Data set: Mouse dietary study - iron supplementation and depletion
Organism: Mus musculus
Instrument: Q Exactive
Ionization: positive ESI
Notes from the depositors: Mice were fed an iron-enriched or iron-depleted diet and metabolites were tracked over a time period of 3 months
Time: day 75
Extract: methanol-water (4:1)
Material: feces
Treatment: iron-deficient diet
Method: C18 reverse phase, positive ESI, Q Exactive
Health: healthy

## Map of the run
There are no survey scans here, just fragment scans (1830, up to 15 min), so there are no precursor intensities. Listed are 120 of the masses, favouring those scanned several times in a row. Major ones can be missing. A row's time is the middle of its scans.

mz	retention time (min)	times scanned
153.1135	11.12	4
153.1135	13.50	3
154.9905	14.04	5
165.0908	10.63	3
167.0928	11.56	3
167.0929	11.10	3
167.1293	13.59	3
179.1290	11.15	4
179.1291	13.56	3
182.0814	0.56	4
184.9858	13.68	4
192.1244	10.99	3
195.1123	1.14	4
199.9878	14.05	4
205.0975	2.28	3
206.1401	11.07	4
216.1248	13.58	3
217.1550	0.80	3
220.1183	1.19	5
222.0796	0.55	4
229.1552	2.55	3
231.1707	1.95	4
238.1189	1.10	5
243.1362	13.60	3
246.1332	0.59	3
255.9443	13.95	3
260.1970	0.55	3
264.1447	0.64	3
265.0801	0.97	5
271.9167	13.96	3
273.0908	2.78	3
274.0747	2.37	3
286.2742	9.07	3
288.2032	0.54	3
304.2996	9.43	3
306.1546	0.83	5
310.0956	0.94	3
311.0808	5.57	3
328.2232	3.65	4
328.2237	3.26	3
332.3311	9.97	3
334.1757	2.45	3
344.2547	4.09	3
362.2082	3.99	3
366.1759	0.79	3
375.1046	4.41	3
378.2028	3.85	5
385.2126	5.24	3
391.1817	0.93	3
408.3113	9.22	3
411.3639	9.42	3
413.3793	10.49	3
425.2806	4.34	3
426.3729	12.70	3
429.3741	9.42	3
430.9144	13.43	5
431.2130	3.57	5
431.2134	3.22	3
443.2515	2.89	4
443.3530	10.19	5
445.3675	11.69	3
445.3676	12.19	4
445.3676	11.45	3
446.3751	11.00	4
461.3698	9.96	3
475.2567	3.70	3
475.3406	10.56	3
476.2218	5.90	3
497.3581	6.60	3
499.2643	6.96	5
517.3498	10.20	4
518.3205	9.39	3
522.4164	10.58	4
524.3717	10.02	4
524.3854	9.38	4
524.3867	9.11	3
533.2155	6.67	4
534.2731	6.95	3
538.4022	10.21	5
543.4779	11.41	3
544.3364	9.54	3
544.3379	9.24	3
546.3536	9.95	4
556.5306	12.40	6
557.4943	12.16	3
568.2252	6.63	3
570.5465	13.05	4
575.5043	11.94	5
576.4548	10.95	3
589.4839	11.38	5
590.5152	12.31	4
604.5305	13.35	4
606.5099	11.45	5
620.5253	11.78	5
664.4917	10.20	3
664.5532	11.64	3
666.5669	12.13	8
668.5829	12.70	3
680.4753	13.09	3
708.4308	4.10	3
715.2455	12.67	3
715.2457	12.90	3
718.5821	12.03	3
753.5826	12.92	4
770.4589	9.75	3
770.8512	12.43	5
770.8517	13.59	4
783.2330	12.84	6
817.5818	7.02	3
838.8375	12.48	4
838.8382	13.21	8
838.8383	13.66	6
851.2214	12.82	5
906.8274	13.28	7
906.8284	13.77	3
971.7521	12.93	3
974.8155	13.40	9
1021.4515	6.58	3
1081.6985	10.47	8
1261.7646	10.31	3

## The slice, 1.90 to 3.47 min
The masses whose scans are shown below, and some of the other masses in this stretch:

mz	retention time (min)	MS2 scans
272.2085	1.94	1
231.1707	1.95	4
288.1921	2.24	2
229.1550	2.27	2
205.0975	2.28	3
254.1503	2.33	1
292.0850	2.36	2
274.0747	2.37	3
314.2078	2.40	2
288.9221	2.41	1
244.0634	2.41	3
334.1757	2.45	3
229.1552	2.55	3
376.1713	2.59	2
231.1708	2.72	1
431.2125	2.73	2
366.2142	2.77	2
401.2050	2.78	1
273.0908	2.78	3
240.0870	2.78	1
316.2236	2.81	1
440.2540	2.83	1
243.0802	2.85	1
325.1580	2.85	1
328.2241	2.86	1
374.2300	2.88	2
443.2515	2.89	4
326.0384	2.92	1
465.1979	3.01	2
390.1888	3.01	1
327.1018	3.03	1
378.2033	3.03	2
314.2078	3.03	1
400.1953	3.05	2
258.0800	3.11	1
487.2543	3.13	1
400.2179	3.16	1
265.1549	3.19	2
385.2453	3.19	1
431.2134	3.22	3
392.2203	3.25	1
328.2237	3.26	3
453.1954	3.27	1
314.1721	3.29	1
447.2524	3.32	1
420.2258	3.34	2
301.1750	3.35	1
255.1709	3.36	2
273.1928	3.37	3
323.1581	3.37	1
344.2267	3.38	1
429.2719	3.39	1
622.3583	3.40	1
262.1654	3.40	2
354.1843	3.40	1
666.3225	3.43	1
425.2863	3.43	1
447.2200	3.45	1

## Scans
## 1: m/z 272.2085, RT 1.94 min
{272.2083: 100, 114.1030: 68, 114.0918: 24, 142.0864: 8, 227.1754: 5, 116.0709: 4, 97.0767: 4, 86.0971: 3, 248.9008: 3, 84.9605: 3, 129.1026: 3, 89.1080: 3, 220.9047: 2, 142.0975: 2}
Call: C12H26N5O2+; most likely C12H25N5O2 as [M+H]+. No structure assigned.
Annotated peaks: 272.2083: C12H26N5O2+ (precursor) | 142.0864: C7H12NO2+ | 116.0709: C5H10NO2+ | 114.1030: C5H12N3+ | 114.0918: C6H12NO+ | 97.0767: C5H9N2+ | 86.0971: C5H12N+
Possible structures for C12H25N5O2 [M+H]+ (probability): CC(=O)NC(C(=O)NCCCCNC(=N)N)C(C)C (in silico), p=0.20 | CCC(C)C(NC=O)C(=O)NCCCCNC(=N)N (in silico), p=0.03 | other, p=0.77

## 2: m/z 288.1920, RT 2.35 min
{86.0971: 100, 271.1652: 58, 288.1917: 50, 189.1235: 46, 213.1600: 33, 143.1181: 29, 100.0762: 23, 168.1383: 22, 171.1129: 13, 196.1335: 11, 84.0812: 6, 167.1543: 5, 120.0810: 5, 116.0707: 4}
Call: C13H26N3O4+; most likely C13H25N3O4 as [M+H]+. No structure assigned.
Annotated peaks: 288.1917: C13H26N3O4+ (precursor) | 271.1652: C13H23N2O4+ loss of NH3 | 213.1600: C11H21N2O2+ loss of C2H5NO2 | 196.1335: C11H18NO2+ loss of C2H8N2O2 | 189.1235: C8H17N2O3+ loss of C5H9NO | 171.1129: C8H15N2O2+ | 168.1383: C10H18NO+ | 167.1543: C10H19N2+ | 143.1181: C7H15N2O+ | 120.0810: C8H10N+ | 116.0707: C5H10NO2+ | 100.0762: C5H10NO+ | 86.0971: C5H12N+ | 84.0812: C5H10N+

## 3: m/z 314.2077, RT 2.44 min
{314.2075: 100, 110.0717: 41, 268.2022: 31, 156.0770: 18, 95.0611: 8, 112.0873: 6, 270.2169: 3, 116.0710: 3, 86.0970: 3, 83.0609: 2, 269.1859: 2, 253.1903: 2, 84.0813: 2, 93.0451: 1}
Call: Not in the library, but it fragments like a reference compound (CCCCCCCCC(=O)NC(Cc1c[nH]cn1)C(=O)O) offset by +18.0106 = +H2O. Ion formula C15H28N3O4+. Likely change: water added: a hydrated form, or a less dehydrated ion of the same compound. Treat the relationship as a lead only.
Annotated peaks: 314.2075: C15H28N3O4+ (precursor) | 269.1859: C14H25N2O3+ loss of CH3NO | 268.2022: C14H26N3O2+ loss of CH2O2 | 156.0770: C6H10N3O2+ | 116.0710: C5H10NO2+ | 112.0873: C5H10N3+ | 110.0717: C5H8N3+ | 95.0611: C5H7N2+ | 93.0451: C5H5N2+ | 86.0970: C5H12N+ | 84.0813: C5H10N+ | 83.0609: C4H7N2+

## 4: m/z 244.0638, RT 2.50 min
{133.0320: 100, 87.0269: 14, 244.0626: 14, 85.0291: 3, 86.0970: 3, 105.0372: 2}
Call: Level 4: C10H13NO4S | [M+H]+.
Annotated peaks: 244.0626: C10H14NO4S+ (precursor) | 133.0320: C5H9O2S+ | 87.0269: C4H7S+

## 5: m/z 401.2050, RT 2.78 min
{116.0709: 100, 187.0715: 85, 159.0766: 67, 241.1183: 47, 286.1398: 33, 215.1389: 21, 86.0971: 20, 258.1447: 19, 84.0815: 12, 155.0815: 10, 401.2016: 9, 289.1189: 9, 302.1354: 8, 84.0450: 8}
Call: C17H29N4O7+; most likely C17H28N4O7 as [M+H]+. No structure assigned.
Annotated peaks: 401.2016: C17H29N4O7+ (precursor) | 302.1354: C12H20N3O6+ loss of C5H9NO | 289.1189: C15H17N2O4+ | 286.1398: C12H20N3O5+ | 258.1447: C11H20N3O4+ | 241.1183: C11H17N2O4+ | 215.1389: C10H19N2O3+ | 187.0715: C7H11N2O4+ | 159.0766: C6H11N2O3+ | 155.0815: C7H11N2O2+ | 116.0709: C5H10NO2+ | 86.0971: C5H12N+ | 84.0815: C5H10N+ | 84.0450: C4H6NO+

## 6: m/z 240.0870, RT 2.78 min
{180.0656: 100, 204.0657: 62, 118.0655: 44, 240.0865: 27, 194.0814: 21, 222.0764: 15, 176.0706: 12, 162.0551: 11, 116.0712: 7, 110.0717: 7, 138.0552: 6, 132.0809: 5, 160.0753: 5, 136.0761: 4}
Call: C11H14NO5+; most likely C11H13NO5 as [M+H]+. No structure assigned.
Annotated peaks: 240.0865: C11H14NO5+ (precursor) | 222.0764: C11H12NO4+ loss of H2O | 204.0657: C11H10NO3+ loss of 2 H2O | 194.0814: C10H12NO3+ loss of CH2O2 | 180.0656: C9H10NO3+ loss of C2H4O2 | 176.0706: C10H10NO2+ loss of CH2O2 + H2O | 162.0551: C9H8NO2+ loss of C2H6O3 | 160.0753: C10H10NO+ loss of CH4O4 | 138.0552: C7H8NO2+ | 132.0809: C9H10N+ | 118.0655: C8H8N+ | 116.0712: C5H10NO2+

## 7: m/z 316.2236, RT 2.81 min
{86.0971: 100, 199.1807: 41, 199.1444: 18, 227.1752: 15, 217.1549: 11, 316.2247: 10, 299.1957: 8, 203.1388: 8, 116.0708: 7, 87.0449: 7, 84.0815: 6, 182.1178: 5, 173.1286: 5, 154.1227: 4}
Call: C15H30N3O4+; most likely C15H29N3O4 as [M+H]+. No structure assigned.
Annotated peaks: 316.2247: C15H30N3O4+ (precursor) | 227.1752: C12H23N2O2+ loss of C3H7NO2 | 217.1549: C10H21N2O3+ loss of C5H9NO | 203.1388: C9H19N2O3+ | 199.1807: C11H23N2O+ | 199.1444: C10H19N2O2+ | 182.1178: C10H16NO2+ | 173.1286: C8H17N2O2+ | 154.1227: C9H16NO+ | 116.0708: C5H10NO2+ | 87.0449: C4H7O2+ | 86.0971: C5H12N+ | 84.0815: C5H10N+
Possible structures for C15H29N3O4 [M+H]+ (probability): Leu-Leu-Ala, CC(C)CC(N)C(=O)NC(CC(C)C)C(=O)NC(C)C(=O)O, p=0.13 | Leu-Ile-Ala, CCC(C)C(NC(=O)C(N)CC(C)C)C(=O)NC(C)C(=O)O, p=0.06 | Ile-Leu-Ala, CCC(C)C(N)C(=O)NC(CC(C)C)C(=O)NC(C)C(=O)O, p=0.05 | Ile-Ile-Ala, CCC(C)C(N)C(=O)NC(C(=O)NC(C)C(=O)O)C(C)CC, p=0.04 | other, p=0.72

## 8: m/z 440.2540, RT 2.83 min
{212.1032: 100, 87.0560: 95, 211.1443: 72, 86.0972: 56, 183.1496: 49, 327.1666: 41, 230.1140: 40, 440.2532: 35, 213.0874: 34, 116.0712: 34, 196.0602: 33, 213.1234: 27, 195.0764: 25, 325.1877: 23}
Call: Formula candidates: C25H34N3O4+ 0.69. The first would be C25H33N3O4 as [M+H]+. Assuming C25H34N3O4+: assigned product ions: 230.1140 C9H16N3O4+, 213.1234 C10H17N2O3+, 213.0874 C9H13N2O4+, 212.1032 C9H14N3O3+, 211.1443 C11H19N2O2+, 196.0602 C9H10NO4+, 195.0764 C9H11N2O3+, 183.1496 C10H19N2O+, 116.0712 C5H10NO2+, 87.0560 C3H7N2O+, 86.0972 C5H12N+.

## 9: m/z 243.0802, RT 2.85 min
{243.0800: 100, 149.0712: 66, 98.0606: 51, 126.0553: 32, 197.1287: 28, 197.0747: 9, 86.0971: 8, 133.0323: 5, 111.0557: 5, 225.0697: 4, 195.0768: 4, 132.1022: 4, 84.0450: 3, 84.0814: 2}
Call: C10H15N2O3S+; most likely C10H14N2O3S as [M+H]+. No structure assigned. Likely class: Carboxylic acids and derivatives.
Annotated peaks: 243.0800: C10H15N2O3S+ (precursor) | 225.0697: C10H13N2O2S+ loss of H2O | 197.0747: C9H13N2OS+ loss of CH2O2 | 195.0768: C9H11N2O3+ loss of CH4S | 149.0712: C8H9N2O+ loss of C2H6O2S | 133.0323: C5H9O2S+ | 126.0553: C6H8NO2+ | 111.0557: C5H7N2O+ | 98.0606: C5H8NO+ | 86.0971: C5H12N+ | 84.0450: C4H6NO+

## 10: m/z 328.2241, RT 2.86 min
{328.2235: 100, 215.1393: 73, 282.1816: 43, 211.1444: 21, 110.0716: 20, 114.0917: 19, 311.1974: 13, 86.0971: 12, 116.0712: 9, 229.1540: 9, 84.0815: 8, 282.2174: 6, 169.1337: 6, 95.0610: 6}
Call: [M+H]+ of C16H29N3O4; a weak lead is CC(C)C(NC(=O)C1CCCN1C(=O)C(N)C(C)(C)C)C(=O)O or something close to it.
Annotated peaks: 328.2235: C16H30N3O4+ (precursor) | 311.1974: C16H27N2O4+ loss of NH3 | 282.2174: C15H28N3O2+ loss of CH2O2 | 282.1816: C14H24N3O3+ loss of C2H6O | 215.1393: C10H19N2O3+ | 211.1444: C11H19N2O2+ | 169.1337: C9H17N2O+ | 116.0712: C5H10NO2+ | 114.0917: C6H12NO+ | 110.0716: C5H8N3+ | 95.0610: C5H7N2+ | 86.0971: C5H12N+ | 84.0815: C5H10N+

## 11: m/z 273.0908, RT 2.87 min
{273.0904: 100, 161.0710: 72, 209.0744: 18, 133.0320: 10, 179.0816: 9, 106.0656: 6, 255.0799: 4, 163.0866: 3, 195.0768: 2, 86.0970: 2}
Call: C11H17N2O4S+; most likely C11H16N2O4S as [M+H]+. No structure assigned.
Annotated peaks: 273.0904: C11H17N2O4S+ (precursor) | 255.0799: C11H15N2O3S+ loss of H2O | 209.0744: C10H13N2OS+ loss of CH2O2 + H2O | 179.0816: C9H11N2O2+ loss of C2H6O2S | 161.0710: C9H9N2O+ | 133.0320: C5H9O2S+ | 106.0656: C7H8N+

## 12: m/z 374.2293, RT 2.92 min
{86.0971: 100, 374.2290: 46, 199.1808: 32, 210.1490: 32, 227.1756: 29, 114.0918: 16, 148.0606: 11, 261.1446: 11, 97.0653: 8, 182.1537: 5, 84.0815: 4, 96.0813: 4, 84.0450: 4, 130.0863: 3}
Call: [M+H]+ of C17H31N3O6; a weak lead is Ile-Ile-Glu, CCC(C)C(N)C(=O)NC(C(=O)NC(CCC(=O)O)C(=O)O)C(C)CC or something close to it.
Annotated peaks: 374.2290: C17H32N3O6+ (precursor) | 261.1446: C11H21N2O5+ | 227.1756: C12H23N2O2+ | 210.1490: C12H20NO2+ | 199.1808: C11H23N2O+ | 182.1537: C11H20NO+ | 148.0606: C5H10NO4+ | 114.0918: C6H12NO+ | 97.0653: C6H9O+ | 86.0971: C5H12N+
Possible structures for C17H31N3O6 [M+H]+ (probability): Ile-Ile-Glu, CCC(C)C(N)C(=O)NC(C(=O)NC(CCC(=O)O)C(=O)O)C(C)CC, p=0.16 | Leu-Leu-Glu, CC(C)CC(N)C(=O)NC(CC(C)C)C(=O)NC(CCC(=O)O)C(=O)O, p=0.10 | Ile-Leu-Glu, CCC(C)C(N)C(=O)NC(CC(C)C)C(=O)NC(CCC(=O)O)C(=O)O, p=0.07 | Leu-Ile-Glu, CCC(C)C(NC(=O)C(N)CC(C)C)C(=O)NC(CCC(=O)O)C(=O)O, p=0.05 | other, p=0.62

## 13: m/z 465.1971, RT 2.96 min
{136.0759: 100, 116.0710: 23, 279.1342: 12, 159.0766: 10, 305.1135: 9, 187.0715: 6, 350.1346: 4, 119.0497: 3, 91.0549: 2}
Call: C21H29N4O8+; most likely C21H28N4O8 as [M+H]+. No structure assigned.
Annotated peaks: 350.1346: C16H20N3O6+ | 305.1135: C15H17N2O5+ | 279.1342: C14H19N2O4+ | 187.0715: C7H11N2O4+ | 159.0766: C6H11N2O3+ | 136.0759: C8H10NO+ | 116.0710: C5H10NO2+

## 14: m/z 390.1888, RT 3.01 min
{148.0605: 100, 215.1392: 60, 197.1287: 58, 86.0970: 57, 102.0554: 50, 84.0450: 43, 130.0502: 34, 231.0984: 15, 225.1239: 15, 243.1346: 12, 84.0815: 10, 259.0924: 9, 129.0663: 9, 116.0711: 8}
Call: [M+H]+ of C16H27N3O8; a weak lead is Glu-Leu-Glu, CC(C)CC(NC(=O)C(N)CCC(=O)O)C(=O)NC(CCC(=O)O)C(=O)O or something close to it. Likely class: Polypeptides.
Annotated peaks: 259.0924: C10H15N2O6+ | 243.1346: C11H19N2O4+ | 231.0984: C9H15N2O5+ | 225.1239: C11H17N2O3+ | 215.1392: C10H19N2O3+ | 197.1287: C10H17N2O2+ | 148.0605: C5H10NO4+ | 130.0502: C5H8NO3+ | 129.0663: C5H9N2O2+ | 116.0711: C5H10NO2+ | 102.0554: C4H8NO2+ | 86.0970: C5H12N+ | 84.0815: C5H10N+ | 84.0450: C4H6NO+

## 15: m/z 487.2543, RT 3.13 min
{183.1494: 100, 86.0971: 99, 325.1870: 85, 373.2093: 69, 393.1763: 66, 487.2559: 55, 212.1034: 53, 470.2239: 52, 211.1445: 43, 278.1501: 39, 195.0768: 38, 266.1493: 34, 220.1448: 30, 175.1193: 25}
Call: Small ions: 86.0971 C5H12N+. Possible markers: 86.0971 (leucine or isoleucine immonium). Formula candidates: C25H35N4O6+ 0.47.

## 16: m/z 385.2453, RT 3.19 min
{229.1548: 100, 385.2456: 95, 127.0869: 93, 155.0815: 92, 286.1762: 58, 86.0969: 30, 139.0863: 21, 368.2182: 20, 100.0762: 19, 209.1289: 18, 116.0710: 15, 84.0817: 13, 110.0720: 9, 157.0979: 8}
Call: C18H33N4O5+; most likely C18H32N4O5 as [M+H]+. No structure assigned. Likely class: Polypeptides.
Annotated peaks: 385.2456: C18H33N4O5+ (precursor) | 368.2182: C18H30N3O5+ loss of NH3 | 286.1762: C13H24N3O4+ loss of C5H9NO | 229.1548: C11H21N2O3+ | 209.1289: C11H17N2O2+ | 157.0979: C7H13N2O2+ | 155.0815: C7H11N2O2+ | 139.0863: C7H11N2O+ | 127.0869: C6H11N2O+ | 116.0710: C5H10NO2+ | 110.0720: C5H8N3+ | 100.0762: C5H10NO+ | 86.0969: C5H12N+ | 84.0817: C5H10N+
Possible structures for C18H32N4O5 [M+H]+ (probability): CCC(C)C(NC(=O)C1CCCN1C(=O)CNC(=O)C(N)C(C)C)C(=O)O (in silico), p=0.12 | CC(C)CC(NC(=O)C1CCCN1C(=O)CNC(=O)C(N)C(C)C)C(=O)O (in silico), p=0.07 | other, p=0.81

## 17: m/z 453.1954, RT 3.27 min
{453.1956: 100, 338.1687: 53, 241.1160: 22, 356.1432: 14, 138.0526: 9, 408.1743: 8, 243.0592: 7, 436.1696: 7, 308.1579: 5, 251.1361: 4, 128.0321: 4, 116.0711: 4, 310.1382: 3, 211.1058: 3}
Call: C18H30N4NaO8+; most likely C18H30N4O8 as [M+Na]+. No structure assigned.
Annotated peaks: 453.1956: C18H30N4NaO8+ (precursor) | 436.1696: C18H27N3NaO8+ loss of NH3 | 408.1743: C17H27N3NaO7+ loss of CH3NO | 356.1432: C13H23N3NaO7+ loss of C5H7NO | 338.1687: C14H25N3NaO5+ | 310.1382: C12H21N3NaO5+ | 308.1579: C13H23N3NaO4+ | 243.0592: C7H12N2NaO6+ | 241.1160: C9H18N2NaO4+ | 211.1058: C8H16N2NaO3+ | 138.0526: C5H9NNaO2+ | 128.0321: C3H7NNaO3+ | 116.0711: C5H10NO2+

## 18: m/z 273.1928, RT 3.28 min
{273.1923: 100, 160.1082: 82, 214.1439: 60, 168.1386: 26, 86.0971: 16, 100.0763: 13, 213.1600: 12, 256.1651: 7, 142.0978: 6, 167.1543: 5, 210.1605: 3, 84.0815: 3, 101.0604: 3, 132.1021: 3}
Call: C12H25N4O3+; most likely C12H24N4O3 as [M+H]+. No structure assigned. Likely class: Carboxylic acids and derivatives.
Annotated peaks: 273.1923: C12H25N4O3+ (precursor) | 256.1651: C12H22N3O3+ loss of NH3 | 214.1439: C11H20NO3+ loss of CH5N3 | 213.1600: C11H21N2O2+ loss of CH4N2O | 210.1605: C11H20N3O+ loss of CH5NO2 | 168.1386: C10H18NO+ | 167.1543: C10H19N2+ | 160.1082: C6H14N3O2+ | 142.0978: C6H12N3O+ | 100.0763: C5H10NO+ | 86.0971: C5H12N+ | 84.0815: C5H10N+
Possible structures for C12H24N4O3 [M+H]+ (probability): CCC(C)C(NC(=O)CCCCNC(=N)N)C(=O)O (in silico), p=0.18 | CC(C)CC(NC(=O)CCCCNC(=N)N)C(=O)O (in silico), p=0.04 | other, p=0.78

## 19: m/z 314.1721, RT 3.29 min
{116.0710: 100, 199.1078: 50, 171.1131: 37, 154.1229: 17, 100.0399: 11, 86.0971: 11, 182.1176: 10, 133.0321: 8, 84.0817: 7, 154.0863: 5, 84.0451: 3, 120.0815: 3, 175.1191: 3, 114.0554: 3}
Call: Ion formula probably C14H24N3O5+.
Annotated peaks: 199.1078: C9H15N2O3+ | 182.1176: C10H16NO2+ | 171.1131: C8H15N2O2+ | 154.1229: C9H16NO+ | 154.0863: C8H12NO2+ | 116.0710: C5H10NO2+ | 100.0399: C4H6NO2+ | 86.0971: C5H12N+ | 84.0817: C5H10N+
Possible structures for C14H23N3O5 [M+H]+ (probability): Pro-Thr-Pro, CC(O)C(NC(=O)C1CCCN1)C(=O)N1CCCC1C(=O)O, p=0.15 | other, p=0.85

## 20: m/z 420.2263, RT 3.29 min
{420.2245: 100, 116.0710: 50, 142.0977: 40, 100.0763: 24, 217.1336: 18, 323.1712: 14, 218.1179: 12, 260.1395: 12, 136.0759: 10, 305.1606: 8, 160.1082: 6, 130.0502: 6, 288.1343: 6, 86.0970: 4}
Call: C20H30N5O5+; most likely C20H29N5O5 as [M+H]+. No structure assigned.
Annotated peaks: 420.2245: C20H30N5O5+ (precursor) | 323.1712: C15H23N4O4+ loss of C5H7NO | 305.1606: C15H21N4O3+ | 288.1343: C15H18N3O3+ | 260.1395: C14H18N3O2+ | 218.1179: C13H16NO2+ | 217.1336: C13H17N2O+ | 160.1082: C6H14N3O2+ | 142.0977: C6H12N3O+ | 136.0759: C8H10NO+ | 130.0502: C5H8NO3+ | 116.0710: C5H10NO2+ | 100.0763: C5H10NO+ | 86.0970: C5H12N+
Possible structures for C20H29N5O5 [M+H]+ (probability): NC(N)=NCCCCC(=O)NC(Cc1ccc(O)cc1)C(=O)N1CCCC1C(=O)O (in silico), p=0.23 | other, p=0.77

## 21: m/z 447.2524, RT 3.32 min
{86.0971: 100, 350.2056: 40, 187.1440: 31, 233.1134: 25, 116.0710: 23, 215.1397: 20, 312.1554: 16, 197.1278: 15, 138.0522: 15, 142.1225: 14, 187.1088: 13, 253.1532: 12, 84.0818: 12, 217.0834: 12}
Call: Small ions: 116.0710 C5H10NO2+, 86.0971 C5H12N+. Possible markers: 86.0971 (leucine or isoleucine immonium).

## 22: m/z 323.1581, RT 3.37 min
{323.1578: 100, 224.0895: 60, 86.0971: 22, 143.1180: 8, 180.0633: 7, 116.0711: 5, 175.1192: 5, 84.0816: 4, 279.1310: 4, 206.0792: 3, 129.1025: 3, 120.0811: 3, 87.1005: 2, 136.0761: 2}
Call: C14H24N2NaO5+; most likely C14H24N2O5 as [M+Na]+. No structure assigned.
Annotated peaks: 323.1578: C14H24N2NaO5+ (precursor) | 279.1310: C12H20N2NaO4+ loss of C2H4O | 224.0895: C9H15NNaO4+ loss of C5H9NO | 206.0792: C9H13NNaO3+ | 180.0633: C7H11NNaO3+ | 143.1180: C7H15N2O+ | 136.0761: C8H10NO+ | 129.1025: C6H13N2O+ | 120.0811: C8H10N+ | 116.0711: C5H10NO2+ | 86.0971: C5H12N+ | 84.0816: C5H10N+
Possible structures for C14H24N2O5 [M+Na]+ (probability): CC(O)CC(=O)N1CCCC1C(=O)NC(C(=O)O)C(C)C (in silico), p=0.10 | other, p=0.90

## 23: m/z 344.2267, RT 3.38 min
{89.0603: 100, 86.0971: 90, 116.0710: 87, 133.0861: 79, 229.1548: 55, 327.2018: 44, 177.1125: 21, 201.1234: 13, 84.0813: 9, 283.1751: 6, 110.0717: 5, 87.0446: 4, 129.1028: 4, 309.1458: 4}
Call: Composition C14H34NO8+; not identified further.
Annotated peaks: 327.2018: C14H31O8+ loss of NH3 | 283.1751: C12H27O7+ loss of C2H7NO | 177.1125: C8H17O4+ | 133.0861: C6H13O3+ | 89.0603: C4H9O2+ | 87.0446: C4H7O2+

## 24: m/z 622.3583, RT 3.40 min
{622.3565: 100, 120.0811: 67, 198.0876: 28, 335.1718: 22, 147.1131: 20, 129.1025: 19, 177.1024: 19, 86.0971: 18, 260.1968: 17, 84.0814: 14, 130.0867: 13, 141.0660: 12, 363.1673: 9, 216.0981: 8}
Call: C29H48N7O8+; most likely C29H47N7O8 as [M+H]+. No structure assigned.
Annotated peaks: 622.3565: C29H48N7O8+ (precursor) | 363.1673: C17H23N4O5+ | 260.1968: C12H26N3O3+ | 216.0981: C8H14N3O4+ | 198.0876: C8H12N3O3+ | 177.1024: C10H13N2O+ | 147.1131: C6H15N2O2+ | 141.0660: C6H9N2O2+ | 130.0867: C6H12NO2+ | 129.1025: C6H13N2O+ | 120.0811: C8H10N+ | 86.0971: C5H12N+ | 84.0814: C5H10N+
Possible structures for C29H47N7O8 [M+H]+ (probability): CC(C)CC(NC(=O)C(Cc1ccccc1)NC(=O)CNC(=O)C(CO)NC(=O)C(C)N)C(=O)NC(CCCCN)C(=O)O (in silico), p=0.11 | other, p=0.89

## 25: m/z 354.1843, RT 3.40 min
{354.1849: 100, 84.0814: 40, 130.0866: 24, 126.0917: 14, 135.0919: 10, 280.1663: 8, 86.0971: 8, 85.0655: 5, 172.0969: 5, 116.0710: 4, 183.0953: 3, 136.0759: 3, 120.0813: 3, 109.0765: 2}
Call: Composition C17H28N3O3S+; not identified further.
Annotated peaks: 354.1849: C17H28N3O3S+ (precursor) | 280.1663: C14H22N3O3+ loss of C3H6S | 183.0953: C9H15N2S+ | 172.0969: C8H14NO3+ | 136.0759: C8H10NO+ | 135.0919: C8H11N2+ | 130.0866: C6H12NO2+ | 126.0917: C7H12NO+ | 120.0813: C8H10N+ | 116.0710: C5H10NO2+ | 109.0765: C6H9N2+ | 86.0971: C5H12N+ | 85.0655: C5H9O+ | 84.0814: C5H10N+

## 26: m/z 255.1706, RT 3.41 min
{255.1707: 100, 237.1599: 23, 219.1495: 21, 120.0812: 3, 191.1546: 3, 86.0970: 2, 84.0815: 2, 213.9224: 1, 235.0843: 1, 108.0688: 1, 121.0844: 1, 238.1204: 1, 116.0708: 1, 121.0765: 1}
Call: C13H23N2O3+; most likely C13H22N2O3 as [M+H]+. No structure assigned.
Annotated peaks: 255.1707: C13H23N2O3+ (precursor) | 237.1599: C13H21N2O2+ loss of H2O | 219.1495: C13H19N2O+ loss of 2 H2O | 191.1546: C12H19N2+ loss of CH2O2 + H2O | 120.0812: C8H10N+ | 86.0970: C5H12N+ | 84.0815: C5H10N+
Possible structures for C13H22N2O3 [M+H]+ (probability): O=C(O)CCCCCCCCC(O)c1cnc[nH]1 (in silico), p=0.11 | other, p=0.89

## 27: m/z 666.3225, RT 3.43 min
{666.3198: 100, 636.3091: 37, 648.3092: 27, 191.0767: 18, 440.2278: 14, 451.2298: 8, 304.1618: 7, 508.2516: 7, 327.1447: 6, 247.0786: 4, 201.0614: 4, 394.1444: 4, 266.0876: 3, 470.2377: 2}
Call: Comes out with scan 24, and together they fit one molecule, C29H47N7O8, as [M+H]+ there and [M+2Na-H]+ here. Without that clue: Formula C34H41F2N7O5 ([M+H]+), rings plus double bonds: 17. No structure assigned.
Annotated peaks: 666.3198: C34H42F2N7O5+ (precursor) | 648.3092: C34H40F2N7O4+ loss of H2O | 636.3091: C33H40F2N7O4+ loss of CH2O | 201.0614: C6H9N4O4+

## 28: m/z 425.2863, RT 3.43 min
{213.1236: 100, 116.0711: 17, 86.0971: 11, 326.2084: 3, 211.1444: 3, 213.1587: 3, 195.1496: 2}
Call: Small ions: 116.0711 C5H10NO2+, 86.0971 C5H12N+. Formula candidates: C19H41N2O8+ 0.31.

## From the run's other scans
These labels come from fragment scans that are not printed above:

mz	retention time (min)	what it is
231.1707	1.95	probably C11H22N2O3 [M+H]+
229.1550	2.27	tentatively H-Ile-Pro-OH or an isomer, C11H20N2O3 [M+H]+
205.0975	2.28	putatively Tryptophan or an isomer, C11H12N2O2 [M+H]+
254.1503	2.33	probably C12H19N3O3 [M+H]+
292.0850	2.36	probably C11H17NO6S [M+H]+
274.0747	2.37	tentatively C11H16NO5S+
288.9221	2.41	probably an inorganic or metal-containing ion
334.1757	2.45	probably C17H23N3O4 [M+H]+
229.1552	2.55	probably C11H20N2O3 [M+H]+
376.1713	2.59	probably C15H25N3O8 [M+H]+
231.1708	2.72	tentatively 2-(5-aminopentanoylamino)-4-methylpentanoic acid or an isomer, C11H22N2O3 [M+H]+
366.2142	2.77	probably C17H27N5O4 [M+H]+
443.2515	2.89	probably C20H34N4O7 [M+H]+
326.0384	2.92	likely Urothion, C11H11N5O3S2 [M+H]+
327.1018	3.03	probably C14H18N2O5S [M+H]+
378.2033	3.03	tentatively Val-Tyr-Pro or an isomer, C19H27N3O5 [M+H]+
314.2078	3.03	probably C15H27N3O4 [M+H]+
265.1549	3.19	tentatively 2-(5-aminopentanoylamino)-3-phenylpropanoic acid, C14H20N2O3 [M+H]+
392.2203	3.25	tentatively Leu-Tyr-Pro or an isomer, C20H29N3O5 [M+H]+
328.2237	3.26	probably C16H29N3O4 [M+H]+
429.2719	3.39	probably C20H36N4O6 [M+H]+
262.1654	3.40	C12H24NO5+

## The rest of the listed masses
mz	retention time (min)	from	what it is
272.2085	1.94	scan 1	probably C12H25N5O2 [M+H]+
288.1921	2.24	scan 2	probably C13H25N3O4 [M+H]+
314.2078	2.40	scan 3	C15H28N3O4+
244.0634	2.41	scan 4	probably C10H13NO4S [M+H]+
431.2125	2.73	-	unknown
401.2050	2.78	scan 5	probably C17H28N4O7 [M+H]+
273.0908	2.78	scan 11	probably C11H16N2O4S [M+H]+
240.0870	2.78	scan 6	probably C11H13NO5 [M+H]+
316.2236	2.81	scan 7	probably C15H29N3O4 [M+H]+
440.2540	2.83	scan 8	unknown
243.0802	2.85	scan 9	probably C10H14N2O3S [M+H]+
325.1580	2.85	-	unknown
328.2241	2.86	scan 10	tentatively CC(C)C(NC(=O)C1CCCN1C(=O)C(N)C(C)(C)C)C(=O)O or an isomer, C16H29N3O4 [M+H]+
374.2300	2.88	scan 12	tentatively Ile-Ile-Glu or an isomer, C17H31N3O6 [M+H]+
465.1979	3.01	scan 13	probably C21H28N4O8 [M+H]+
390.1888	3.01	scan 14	tentatively Glu-Leu-Glu or an isomer, C16H27N3O8 [M+H]+
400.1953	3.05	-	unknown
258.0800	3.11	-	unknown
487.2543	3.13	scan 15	unknown
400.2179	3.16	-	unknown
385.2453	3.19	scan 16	probably C18H32N4O5 [M+H]+
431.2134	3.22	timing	probably [M+H]+ of the molecule that gives 453.1954 (C18H30N4O8)
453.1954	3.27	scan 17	probably C18H30N4O8 [M+Na]+
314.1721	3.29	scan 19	tentatively C14H24N3O5+
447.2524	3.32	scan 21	unknown
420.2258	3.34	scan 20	probably C20H29N5O5 [M+H]+
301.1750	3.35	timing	probably [M+H]+ of the molecule that gives 323.1581 (C14H24N2O5)
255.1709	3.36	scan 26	probably C13H22N2O3 [M+H]+
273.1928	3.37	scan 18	probably C12H24N4O3 [M+H]+
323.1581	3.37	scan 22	probably C14H24N2O5 [M+Na]+
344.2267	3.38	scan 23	C14H34NO8+
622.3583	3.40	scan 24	probably C29H47N7O8 [M+H]+
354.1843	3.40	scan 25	C17H28N3O3S+
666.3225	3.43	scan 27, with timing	probably C34H41F2N7O5 [M+H]+, though it may just be [M+2Na-H]+ of the molecule that gives 622.3583 (C29H47N7O8)
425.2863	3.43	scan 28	unknown
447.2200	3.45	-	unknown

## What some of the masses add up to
- At 3.27 min, 2 masses probably come from one molecule, C18H30N4O8: 453.1954 [M+Na]+ and 431.2134 [M+H]+.
- At 3.37 min, 2 masses probably come from one molecule, C14H24N2O5: 323.1581 [M+Na]+ and 301.1750 [M+H]+.